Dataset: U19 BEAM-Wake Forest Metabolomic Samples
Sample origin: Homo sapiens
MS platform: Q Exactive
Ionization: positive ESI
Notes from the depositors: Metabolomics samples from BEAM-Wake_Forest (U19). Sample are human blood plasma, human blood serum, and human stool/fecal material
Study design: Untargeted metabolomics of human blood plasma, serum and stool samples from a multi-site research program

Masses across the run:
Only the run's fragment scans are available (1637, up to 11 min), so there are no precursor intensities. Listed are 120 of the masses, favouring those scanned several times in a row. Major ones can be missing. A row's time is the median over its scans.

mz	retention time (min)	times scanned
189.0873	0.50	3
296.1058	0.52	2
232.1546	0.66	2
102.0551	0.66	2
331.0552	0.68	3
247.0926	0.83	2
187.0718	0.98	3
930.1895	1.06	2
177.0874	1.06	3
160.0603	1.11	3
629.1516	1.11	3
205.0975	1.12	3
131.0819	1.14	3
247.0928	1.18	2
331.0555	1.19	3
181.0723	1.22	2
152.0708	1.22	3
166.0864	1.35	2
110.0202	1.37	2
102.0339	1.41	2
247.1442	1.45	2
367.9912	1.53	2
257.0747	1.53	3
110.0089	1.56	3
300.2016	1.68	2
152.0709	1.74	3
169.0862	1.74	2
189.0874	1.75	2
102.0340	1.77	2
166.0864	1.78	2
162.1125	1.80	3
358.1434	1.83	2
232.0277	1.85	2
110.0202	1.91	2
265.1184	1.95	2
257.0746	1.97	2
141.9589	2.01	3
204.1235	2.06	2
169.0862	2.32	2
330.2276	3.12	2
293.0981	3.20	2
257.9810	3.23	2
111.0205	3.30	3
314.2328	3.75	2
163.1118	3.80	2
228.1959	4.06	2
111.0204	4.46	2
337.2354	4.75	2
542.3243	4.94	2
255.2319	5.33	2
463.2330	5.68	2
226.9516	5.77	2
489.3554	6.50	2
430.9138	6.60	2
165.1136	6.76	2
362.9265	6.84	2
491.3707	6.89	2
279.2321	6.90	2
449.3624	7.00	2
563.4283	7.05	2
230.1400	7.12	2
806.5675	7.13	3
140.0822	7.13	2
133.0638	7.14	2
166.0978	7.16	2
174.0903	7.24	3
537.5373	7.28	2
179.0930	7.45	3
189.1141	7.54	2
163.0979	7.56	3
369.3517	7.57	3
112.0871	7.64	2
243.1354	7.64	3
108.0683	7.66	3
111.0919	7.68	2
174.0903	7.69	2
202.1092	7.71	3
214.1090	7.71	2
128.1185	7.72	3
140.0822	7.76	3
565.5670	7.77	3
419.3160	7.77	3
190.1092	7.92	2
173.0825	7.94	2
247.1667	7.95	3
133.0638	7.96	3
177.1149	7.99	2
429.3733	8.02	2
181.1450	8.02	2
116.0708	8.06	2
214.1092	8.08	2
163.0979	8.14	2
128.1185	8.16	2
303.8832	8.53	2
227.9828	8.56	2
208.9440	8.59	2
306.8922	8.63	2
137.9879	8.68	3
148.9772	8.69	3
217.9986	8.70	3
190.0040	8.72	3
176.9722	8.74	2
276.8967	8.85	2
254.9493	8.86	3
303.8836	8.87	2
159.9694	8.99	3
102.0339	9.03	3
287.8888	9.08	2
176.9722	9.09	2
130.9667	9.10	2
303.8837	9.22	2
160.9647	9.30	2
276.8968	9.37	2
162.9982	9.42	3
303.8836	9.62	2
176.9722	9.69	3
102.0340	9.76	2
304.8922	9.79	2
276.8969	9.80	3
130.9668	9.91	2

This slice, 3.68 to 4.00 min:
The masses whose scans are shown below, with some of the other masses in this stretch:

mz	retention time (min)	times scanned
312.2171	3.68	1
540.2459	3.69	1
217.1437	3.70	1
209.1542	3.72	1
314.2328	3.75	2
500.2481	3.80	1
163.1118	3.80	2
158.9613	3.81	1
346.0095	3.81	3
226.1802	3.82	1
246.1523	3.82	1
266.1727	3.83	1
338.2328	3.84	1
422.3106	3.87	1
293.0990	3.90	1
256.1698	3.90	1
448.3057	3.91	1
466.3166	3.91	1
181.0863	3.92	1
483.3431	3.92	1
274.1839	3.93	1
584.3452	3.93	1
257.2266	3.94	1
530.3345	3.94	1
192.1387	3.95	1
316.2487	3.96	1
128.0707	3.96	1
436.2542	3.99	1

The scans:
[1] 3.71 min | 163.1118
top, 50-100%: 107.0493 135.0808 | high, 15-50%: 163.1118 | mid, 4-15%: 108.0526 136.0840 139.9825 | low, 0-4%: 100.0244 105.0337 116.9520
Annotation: The ion is C11H15O+. This scan alone may not settle the call.
Peaks:
m/z 107.0493 C7H7O+ loss of C4H8
m/z 135.0808 C9H11O+ loss of C2H4
m/z 163.1118 C11H15O+ (precursor)

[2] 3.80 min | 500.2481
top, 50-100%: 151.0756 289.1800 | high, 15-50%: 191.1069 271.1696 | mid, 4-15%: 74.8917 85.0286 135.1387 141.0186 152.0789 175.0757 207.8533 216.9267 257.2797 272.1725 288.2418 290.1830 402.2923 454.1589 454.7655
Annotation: Likely formula C24H34O10 ([M+NH4]+, ion C24H38NO10+).
Peaks:
m/z 85.0286 C4H5O2+
m/z 141.0186 C6H5O4+
m/z 151.0756 C9H11O2+
m/z 175.0757 C11H11O2+
m/z 191.1069 C12H15O2+
m/z 271.1696 C18H23O2+
m/z 289.1800 C18H25O3+

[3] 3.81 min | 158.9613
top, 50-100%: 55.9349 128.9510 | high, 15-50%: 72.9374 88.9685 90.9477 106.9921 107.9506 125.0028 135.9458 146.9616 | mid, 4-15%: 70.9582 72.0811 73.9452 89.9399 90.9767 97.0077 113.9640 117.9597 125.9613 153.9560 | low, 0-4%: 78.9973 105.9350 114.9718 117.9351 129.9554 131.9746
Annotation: Likely salt cluster ion.

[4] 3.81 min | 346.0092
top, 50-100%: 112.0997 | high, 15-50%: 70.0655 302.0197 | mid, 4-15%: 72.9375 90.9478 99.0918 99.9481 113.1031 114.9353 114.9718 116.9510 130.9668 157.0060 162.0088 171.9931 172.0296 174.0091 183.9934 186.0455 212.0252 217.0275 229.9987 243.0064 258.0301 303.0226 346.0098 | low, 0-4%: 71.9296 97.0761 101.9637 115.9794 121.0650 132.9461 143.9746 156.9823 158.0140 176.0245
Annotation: Likely iron adduct ion: FeC10H14N2O8+. This scan alone may not settle the call.

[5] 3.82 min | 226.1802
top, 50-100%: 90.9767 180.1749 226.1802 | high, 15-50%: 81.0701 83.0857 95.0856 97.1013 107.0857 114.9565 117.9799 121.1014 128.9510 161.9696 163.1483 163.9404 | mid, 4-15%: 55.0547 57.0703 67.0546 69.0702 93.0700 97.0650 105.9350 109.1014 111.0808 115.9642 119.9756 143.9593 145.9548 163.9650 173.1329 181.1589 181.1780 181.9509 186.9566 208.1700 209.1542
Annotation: The ion is C13H24NO2+. This scan alone may not settle the call.

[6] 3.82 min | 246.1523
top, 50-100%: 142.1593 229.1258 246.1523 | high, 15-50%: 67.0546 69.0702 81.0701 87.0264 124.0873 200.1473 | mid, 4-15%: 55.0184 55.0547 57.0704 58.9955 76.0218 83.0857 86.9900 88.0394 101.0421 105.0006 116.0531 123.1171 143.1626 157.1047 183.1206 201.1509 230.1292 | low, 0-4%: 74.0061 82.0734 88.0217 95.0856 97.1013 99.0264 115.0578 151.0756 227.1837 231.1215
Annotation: Likely 2-octyl-1,3-thiazolidine-4-carboxylic acid, CCCCCCCCC1NC(C(=O)O)CS1 (C12H23NO2S, [M+H]+). Likely class: Carboxylic acids and derivatives.
Candidates for C12H23NO2S [M+H]+, with the chance of each:
70% 2-octyl-1,3-thiazolidine-4-carboxylic acid, CCCCCCCCC1NC(C(=O)O)CS1
30% not listed
Peaks:
m/z 55.0184 C3H3O+
m/z 55.0547 C4H7+
m/z 57.0704 C4H9+ (*CCCC)
m/z 58.9955 C2H3S+
m/z 67.0546 C5H7+
m/z 69.0702 C5H9+
m/z 76.0218 C2H6NS+
m/z 81.0701 C6H9+
m/z 83.0857 C6H11+
m/z 86.9900 C3H3OS+
m/z 87.0264 C4H7S+
m/z 88.0394 C3H6NO2+
m/z 101.0421 C5H9S+
m/z 105.0006 C3H5O2S+
m/z 116.0531 C5H10NS+
m/z 123.1171 C9H15+
m/z 142.1593 C9H20N+
m/z 157.1047 C9H17S+ loss of C3H7NO2
m/z 183.1206 C11H19S+ loss of CH5NO2
m/z 200.1473 C11H22NS+ loss of CH2O2
m/z 229.1258 C12H21O2S+ loss of NH3
m/z 246.1523 C12H24NO2S+ (precursor)

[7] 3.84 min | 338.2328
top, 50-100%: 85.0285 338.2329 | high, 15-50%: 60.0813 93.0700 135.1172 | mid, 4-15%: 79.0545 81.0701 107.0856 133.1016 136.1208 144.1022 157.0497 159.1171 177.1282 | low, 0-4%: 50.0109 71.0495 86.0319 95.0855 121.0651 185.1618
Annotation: The ion is C19H32NO4+.
Peaks:
m/z 60.0813 C3H10N+
m/z 79.0545 C6H7+
m/z 81.0701 C6H9+
m/z 85.0285 C4H5O2+
m/z 93.0700 C7H9+
m/z 107.0856 C8H11+
m/z 133.1016 C10H13+
m/z 135.1172 C10H15+
m/z 144.1022 C7H14NO2+
m/z 157.0497 C7H9O4+
m/z 159.1171 C12H15+
m/z 177.1282 C12H17O+
m/z 338.2329 C19H32NO4+ (precursor)

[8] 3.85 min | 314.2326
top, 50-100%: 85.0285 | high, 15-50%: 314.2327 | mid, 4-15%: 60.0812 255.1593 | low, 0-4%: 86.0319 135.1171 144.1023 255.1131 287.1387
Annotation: CAR 10:1, C17H31NO4, [M+H]+; acylcarnitine by its class-specific fragments.
Peaks:
m/z 60.0812 C3H10N+
m/z 85.0285 C4H5O2+
m/z 255.1593 C14H23O4+ loss of C3H9N
m/z 314.2327 C17H32NO4+ (precursor)

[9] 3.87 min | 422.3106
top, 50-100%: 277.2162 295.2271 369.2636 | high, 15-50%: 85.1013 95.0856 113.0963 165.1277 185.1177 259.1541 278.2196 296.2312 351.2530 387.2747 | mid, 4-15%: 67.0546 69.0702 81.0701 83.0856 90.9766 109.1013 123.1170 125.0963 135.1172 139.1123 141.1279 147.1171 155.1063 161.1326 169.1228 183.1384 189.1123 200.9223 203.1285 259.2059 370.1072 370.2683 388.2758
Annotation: Likely formula C21H40O7 ([M+NH4]+, ion C21H44NO7+). Likely class: Fatty Acyls.
Peaks:
m/z 67.0546 C5H7+
m/z 69.0702 C5H9+
m/z 81.0701 C6H9+
m/z 83.0856 C6H11+
m/z 85.1013 C6H13+
m/z 95.0856 C7H11+
m/z 109.1013 C8H13+
m/z 113.0963 C7H13O+
m/z 123.1170 C9H15+
m/z 125.0963 C8H13O+
m/z 135.1172 C10H15+
m/z 139.1123 C9H15O+
m/z 141.1279 C9H17O+
m/z 147.1171 C11H15+
m/z 155.1063 C9H15O2+
m/z 161.1326 C12H17+
m/z 165.1277 C11H17O+
m/z 169.1228 C10H17O2+
m/z 183.1384 C11H19O2+
m/z 185.1177 C10H17O3+
m/z 189.1123 C9H17O4+
m/z 203.1285 C10H19O4+
m/z 259.2059 C18H27O+
m/z 277.2162 C18H29O2+
m/z 295.2271 C18H31O3+
m/z 351.2530 C21H35O4+
m/z 369.2636 C21H37O5+ loss of 2 H2O + NH3
m/z 387.2747 C21H39O6+ loss of H2O + NH3

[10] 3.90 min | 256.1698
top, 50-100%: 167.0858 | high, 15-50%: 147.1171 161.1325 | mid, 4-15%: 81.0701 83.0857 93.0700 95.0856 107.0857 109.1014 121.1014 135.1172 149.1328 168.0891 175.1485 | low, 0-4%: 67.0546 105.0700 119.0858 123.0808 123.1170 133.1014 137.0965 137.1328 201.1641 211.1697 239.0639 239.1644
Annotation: The ion is C17H22NO+. Likely class: Benzene and substituted derivatives.
Peaks:
m/z 81.0701 C6H9+
m/z 83.0857 C6H11+
m/z 93.0700 C7H9+
m/z 95.0856 C7H11+
m/z 107.0857 C8H11+
m/z 109.1014 C8H13+
m/z 121.1014 C9H13+
m/z 135.1172 C10H15+
m/z 147.1171 C11H15+
m/z 149.1328 C11H17+
m/z 161.1325 C12H17+ loss of C5H5NO
m/z 167.0858 C13H11+ loss of C4H11NO
m/z 175.1485 C13H19+ loss of C4H3NO

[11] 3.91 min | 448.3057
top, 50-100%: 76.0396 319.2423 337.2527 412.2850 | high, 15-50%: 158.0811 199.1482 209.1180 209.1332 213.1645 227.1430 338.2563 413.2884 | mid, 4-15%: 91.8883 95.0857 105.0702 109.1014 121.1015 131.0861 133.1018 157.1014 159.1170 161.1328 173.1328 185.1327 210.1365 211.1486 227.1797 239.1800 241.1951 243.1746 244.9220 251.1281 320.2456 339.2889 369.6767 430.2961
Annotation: The ion is C26H42NO5+. Likely class: Steroids and steroid derivatives.
Peaks:
m/z 76.0396 C2H6NO2+
m/z 95.0857 C7H11+
m/z 105.0702 C8H9+
m/z 109.1014 C8H13+
m/z 121.1015 C9H13+
m/z 131.0861 C10H11+
m/z 133.1018 C10H13+
m/z 157.1014 C12H13+
m/z 158.0811 C7H12NO3+
m/z 159.1170 C12H15+
m/z 161.1328 C12H17+
m/z 173.1328 C13H17+
m/z 185.1327 C14H17+
m/z 199.1482 C15H19+
m/z 209.1180 C12H17O3+
m/z 209.1332 C16H17+
m/z 211.1486 C16H19+
m/z 213.1645 C16H21+
m/z 227.1430 C16H19O+
m/z 227.1797 C17H23+
m/z 239.1800 C18H23+
m/z 241.1951 C18H25+
m/z 243.1746 C17H23O+
m/z 251.1281 C14H19O4+
m/z 319.2423 C24H31+
m/z 337.2527 C24H33O+
m/z 339.2889 C21H39O3+
m/z 412.2850 C26H38NO3+ loss of 2 H2O
m/z 430.2961 C26H40NO4+ loss of H2O

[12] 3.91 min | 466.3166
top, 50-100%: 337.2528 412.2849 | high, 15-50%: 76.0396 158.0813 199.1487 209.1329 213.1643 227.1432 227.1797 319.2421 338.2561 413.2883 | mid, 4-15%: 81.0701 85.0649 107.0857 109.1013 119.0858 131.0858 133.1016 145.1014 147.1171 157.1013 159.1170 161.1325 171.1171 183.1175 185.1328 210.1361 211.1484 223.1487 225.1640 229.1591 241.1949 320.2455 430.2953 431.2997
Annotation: Putatively glycocholic acid (C26H43NO6, [M+H]+): C1(O)CC2CC(O)CCC2(C)C2CC(O)C3(C)C(C(C)CCC(O)=NCC(=O)O)CCC3C12. Belongs to Steroids and steroid derivatives.
Peaks:
m/z 76.0396 C2H6NO2+
m/z 81.0701 C6H9+
m/z 85.0649 C5H9O+
m/z 107.0857 C8H11+
m/z 109.1013 C8H13+
m/z 119.0858 C9H11+
m/z 131.0858 C10H11+
m/z 133.1016 C10H13+
m/z 145.1014 C11H13+
m/z 147.1171 C11H15+
m/z 157.1013 C12H13+
m/z 158.0813 C7H12NO3+ (*C(C)CCC(O)=NCC(=O)O)
m/z 159.1170 C12H15+
m/z 161.1325 C12H17+
m/z 171.1171 C13H15+
m/z 183.1175 C14H15+
m/z 185.1328 C14H17+
m/z 199.1487 C15H19+
m/z 209.1329 C16H17+
m/z 211.1484 C16H19+
m/z 213.1643 C16H21+
m/z 223.1487 C17H19+
m/z 225.1640 C17H21+
m/z 227.1432 C16H19O+
m/z 227.1797 C17H23+
m/z 241.1949 C18H25+
m/z 319.2421 C24H31+
m/z 337.2528 C24H33O+
m/z 412.2849 C26H38NO3+ loss of 3 H2O
m/z 430.2953 C26H40NO4+ loss of 2 H2O

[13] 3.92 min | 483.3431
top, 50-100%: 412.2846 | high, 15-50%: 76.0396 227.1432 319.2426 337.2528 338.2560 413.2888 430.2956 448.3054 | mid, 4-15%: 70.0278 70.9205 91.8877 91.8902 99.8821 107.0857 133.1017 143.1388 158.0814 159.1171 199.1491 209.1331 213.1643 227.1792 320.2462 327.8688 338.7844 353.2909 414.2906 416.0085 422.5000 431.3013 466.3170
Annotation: Elutes with scan 12, and the two masses fit one molecule, C26H43NO6, as [M+H]+ there and [M+NH4]+ here. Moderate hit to glycocholic acid, OC1CC2CC(O)CCC2(C)C2CC(O)C3(C)C(C(C)CCC(O)=NCC(=O)O)CCC3C12; C26H43NO6 as [M+NH4]+. The formula is firmer than the structure. Belongs to Lipids and lipid-like molecules / Steroids and steroid derivatives.
Peaks:
m/z 76.0396 C2H6NO2+
m/z 107.0857 C8H11+
m/z 133.1017 C10H13+
m/z 158.0814 C7H12NO3+
m/z 159.1171 C12H15+
m/z 199.1491 C15H19+
m/z 209.1331 C16H17+
m/z 213.1643 C16H21+
m/z 227.1432 C16H19O+
m/z 227.1792 C17H23+
m/z 319.2426 C24H31+
m/z 337.2528 C24H33O+
m/z 412.2846 C26H38NO3+
m/z 430.2956 C26H40NO4+ loss of 2 H2O + NH3

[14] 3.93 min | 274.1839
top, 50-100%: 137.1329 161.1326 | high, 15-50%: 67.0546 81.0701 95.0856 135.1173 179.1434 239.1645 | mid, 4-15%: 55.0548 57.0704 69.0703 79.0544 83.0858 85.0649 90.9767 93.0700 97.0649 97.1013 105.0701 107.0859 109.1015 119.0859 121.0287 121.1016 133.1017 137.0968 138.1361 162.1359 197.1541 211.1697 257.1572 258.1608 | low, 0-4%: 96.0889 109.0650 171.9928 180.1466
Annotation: Ion formula probably C14H28NO2S+.
Peaks:
m/z 55.0548 C4H7+
m/z 57.0704 C4H9+
m/z 67.0546 C5H7+
m/z 69.0703 C5H9+
m/z 79.0544 C6H7+
m/z 81.0701 C6H9+
m/z 83.0858 C6H11+
m/z 85.0649 C5H9O+
m/z 93.0700 C7H9+
m/z 95.0856 C7H11+
m/z 97.0649 C6H9O+
m/z 97.1013 C7H13+
m/z 105.0701 C8H9+
m/z 107.0859 C8H11+
m/z 109.1015 C8H13+
m/z 119.0859 C9H11+
m/z 121.1016 C9H13+
m/z 133.1017 C10H13+
m/z 135.1173 C10H15+
m/z 137.0968 C9H13O+
m/z 137.1329 C10H17+
m/z 161.1326 C12H17+
m/z 179.1434 C12H19O+
m/z 197.1541 C12H21O2+ loss of C2H7NS
m/z 211.1697 C13H23O2+ loss of CH5NS
m/z 257.1572 C14H25O2S+ loss of NH3

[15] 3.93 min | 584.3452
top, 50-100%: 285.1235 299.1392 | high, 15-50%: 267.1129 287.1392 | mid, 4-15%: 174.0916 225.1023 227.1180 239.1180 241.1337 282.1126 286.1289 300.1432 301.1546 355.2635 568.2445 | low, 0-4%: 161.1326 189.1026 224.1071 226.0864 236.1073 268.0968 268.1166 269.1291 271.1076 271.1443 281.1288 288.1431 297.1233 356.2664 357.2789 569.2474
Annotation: Ion formula probably C30H50NO10+. This scan alone may not settle the call.

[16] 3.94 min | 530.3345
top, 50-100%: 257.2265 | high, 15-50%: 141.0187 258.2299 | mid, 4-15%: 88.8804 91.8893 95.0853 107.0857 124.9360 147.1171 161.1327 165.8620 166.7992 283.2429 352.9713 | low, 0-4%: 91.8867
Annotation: Likely formula C27H44O9 ([M+NH4]+, ion C27H48NO9+). Likely class: Steroids and steroid derivatives.
Candidates for C27H44O9 [M+NH4]+, with the chance of each:
36% Pregnanetriol 3a-O-b-glucuronide, CC(O)C1(O)CCC2C3CCC4CC(OC5OC(C(=O)O)C(O)C(O)C5O)CCC4(C)C3CCC21C
7% CC(O)C1CCC2C3CC(OC4OC(C(=O)O)C(O)C(O)C4O)C4CC(O)CCC4(C)C3CCC12C
6% CC(O)C1CCC2C3CC(O)C4CC(OC5OC(C(=O)O)C(O)C(O)C5O)CCC4(C)C3CCC12C
4% CC12CCC(O)CC1CCC1C2CCC2(C)C(C(CO)OC3OC(C(=O)O)C(O)C(O)C3O)CCC12
47% not listed
Peaks:
m/z 95.0853 C7H11+
m/z 107.0857 C8H11+
m/z 141.0187 C6H5O4+
m/z 147.1171 C11H15+
m/z 161.1327 C12H17+
m/z 257.2265 C19H29+
m/z 283.2429 C21H31+

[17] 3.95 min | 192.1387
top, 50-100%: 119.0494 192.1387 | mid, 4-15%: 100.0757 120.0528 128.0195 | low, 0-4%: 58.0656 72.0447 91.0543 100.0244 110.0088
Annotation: The ion is C12H18NO+. Likely class: Benzene and substituted derivatives.
Peaks:
m/z 100.0757 C5H10NO+ loss of C7H8
m/z 119.0494 C8H7O+ loss of C4H11N
m/z 192.1387 C12H18NO+ (precursor)

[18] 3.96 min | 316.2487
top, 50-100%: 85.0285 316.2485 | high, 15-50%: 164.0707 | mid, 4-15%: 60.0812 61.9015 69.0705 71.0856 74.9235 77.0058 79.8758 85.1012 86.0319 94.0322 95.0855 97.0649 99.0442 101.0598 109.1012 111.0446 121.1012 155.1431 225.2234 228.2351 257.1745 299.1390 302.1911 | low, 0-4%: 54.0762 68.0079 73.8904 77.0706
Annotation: Fragments are those of a acylcarnitine. Mass fits CAR 10:0, C17H33NO4, as [M+H]+. Branching and the place of the chain on the backbone are not determined.
Peaks:
m/z 60.0812 C3H10N+
m/z 69.0705 C5H9+
m/z 71.0856 C5H11+
m/z 85.0285 C4H5O2+
m/z 85.1012 C6H13+
m/z 95.0855 C7H11+
m/z 97.0649 C6H9O+
m/z 99.0442 C5H7O2+
m/z 101.0598 C5H9O2+
m/z 109.1012 C8H13+
m/z 111.0446 C6H7O2+
m/z 121.1012 C9H13+
m/z 155.1431 C10H19O+
m/z 257.1745 C14H25O4+ loss of C3H9N
m/z 316.2485 C17H34NO4+ (precursor)

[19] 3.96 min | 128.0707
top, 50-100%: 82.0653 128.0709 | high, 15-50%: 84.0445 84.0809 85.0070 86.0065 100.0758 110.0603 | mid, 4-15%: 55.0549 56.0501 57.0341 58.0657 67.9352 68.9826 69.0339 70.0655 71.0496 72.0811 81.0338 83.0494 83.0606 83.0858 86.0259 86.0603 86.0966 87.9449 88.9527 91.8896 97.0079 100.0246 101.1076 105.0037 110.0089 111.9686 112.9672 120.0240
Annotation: Ion formula probably C6H10NO2+.
Peaks:
m/z 55.0549 C4H7+ loss of C2H3NO2
m/z 56.0501 C3H6N+ loss of C3H4O2
m/z 57.0341 C3H5O+ loss of C3H5NO
m/z 58.0657 C3H8N+ loss of C3H2O2
m/z 69.0339 C4H5O+ loss of C2H5NO
m/z 70.0655 C4H8N+ loss of C2H2O2
m/z 71.0496 C4H7O+ loss of C2H3NO
m/z 72.0811 C4H10N+ loss of C2O2
m/z 81.0338 C5H5O+ loss of CH5NO
m/z 82.0653 C5H8N+ loss of CH2O2
m/z 83.0494 C5H7O+ loss of CH3NO
m/z 84.0445 C4H6NO+ loss of C2H4O
m/z 84.0809 C5H10N+ loss of CO2
m/z 86.0603 C4H8NO+ loss of C2H2O
m/z 100.0758 C5H10NO+ loss of CO
m/z 110.0603 C6H8NO+ loss of H2O
m/z 128.0709 C6H10NO2+ (precursor)

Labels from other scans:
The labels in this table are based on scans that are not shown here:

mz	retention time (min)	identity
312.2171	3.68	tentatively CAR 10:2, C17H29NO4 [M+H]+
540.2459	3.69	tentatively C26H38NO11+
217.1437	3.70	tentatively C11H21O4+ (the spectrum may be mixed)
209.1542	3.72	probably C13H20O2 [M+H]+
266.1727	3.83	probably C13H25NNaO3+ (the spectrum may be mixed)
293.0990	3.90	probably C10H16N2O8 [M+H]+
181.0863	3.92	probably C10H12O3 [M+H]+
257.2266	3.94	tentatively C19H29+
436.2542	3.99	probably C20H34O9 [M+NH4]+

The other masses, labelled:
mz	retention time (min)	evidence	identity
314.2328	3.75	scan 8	CAR 10:1, C17H31NO4 [M+H]+
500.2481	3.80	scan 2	probably C24H34O10 [M+NH4]+
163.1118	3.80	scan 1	probably C11H15O+
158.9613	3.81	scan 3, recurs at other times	probably a salt cluster ion (perhaps background, or a peak's tail)
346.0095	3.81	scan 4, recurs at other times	probably an iron adduct ion (perhaps background, or a peak's tail)
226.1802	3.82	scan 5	probably C13H24NO2+
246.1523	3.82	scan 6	likely 2-octyl-1,3-thiazolidine-4-carboxylic acid, C12H23NO2S [M+H]+
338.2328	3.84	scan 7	C19H32NO4+
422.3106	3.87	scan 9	probably C21H40O7 [M+NH4]+
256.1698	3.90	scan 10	C17H22NO+
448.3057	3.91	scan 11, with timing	probably [M+H-H2O]+ of the molecule that gives 466.3166 (putatively glycocholic acid)
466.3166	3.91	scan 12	putatively glycocholic acid, C26H43NO6 [M+H]+
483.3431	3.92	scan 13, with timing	probably [M+NH4]+ of the molecule that gives 466.3166 (putatively glycocholic acid)
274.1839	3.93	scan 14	tentatively C14H28NO2S+
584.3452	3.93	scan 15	tentatively C30H50NO10+
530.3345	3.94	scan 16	probably C27H44O9 [M+NH4]+
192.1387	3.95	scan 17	C12H18NO+
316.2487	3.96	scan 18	CAR 10:0, C17H33NO4 [M+H]+
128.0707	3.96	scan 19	tentatively C6H10NO2+

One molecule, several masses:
- At 3.91 min, 3 masses probably come from one molecule, putatively glycocholic acid (C26H43NO6): 466.3166 [M+H]+, 483.3431 [M+NH4]+ and 448.3057 [M+H-H2O]+.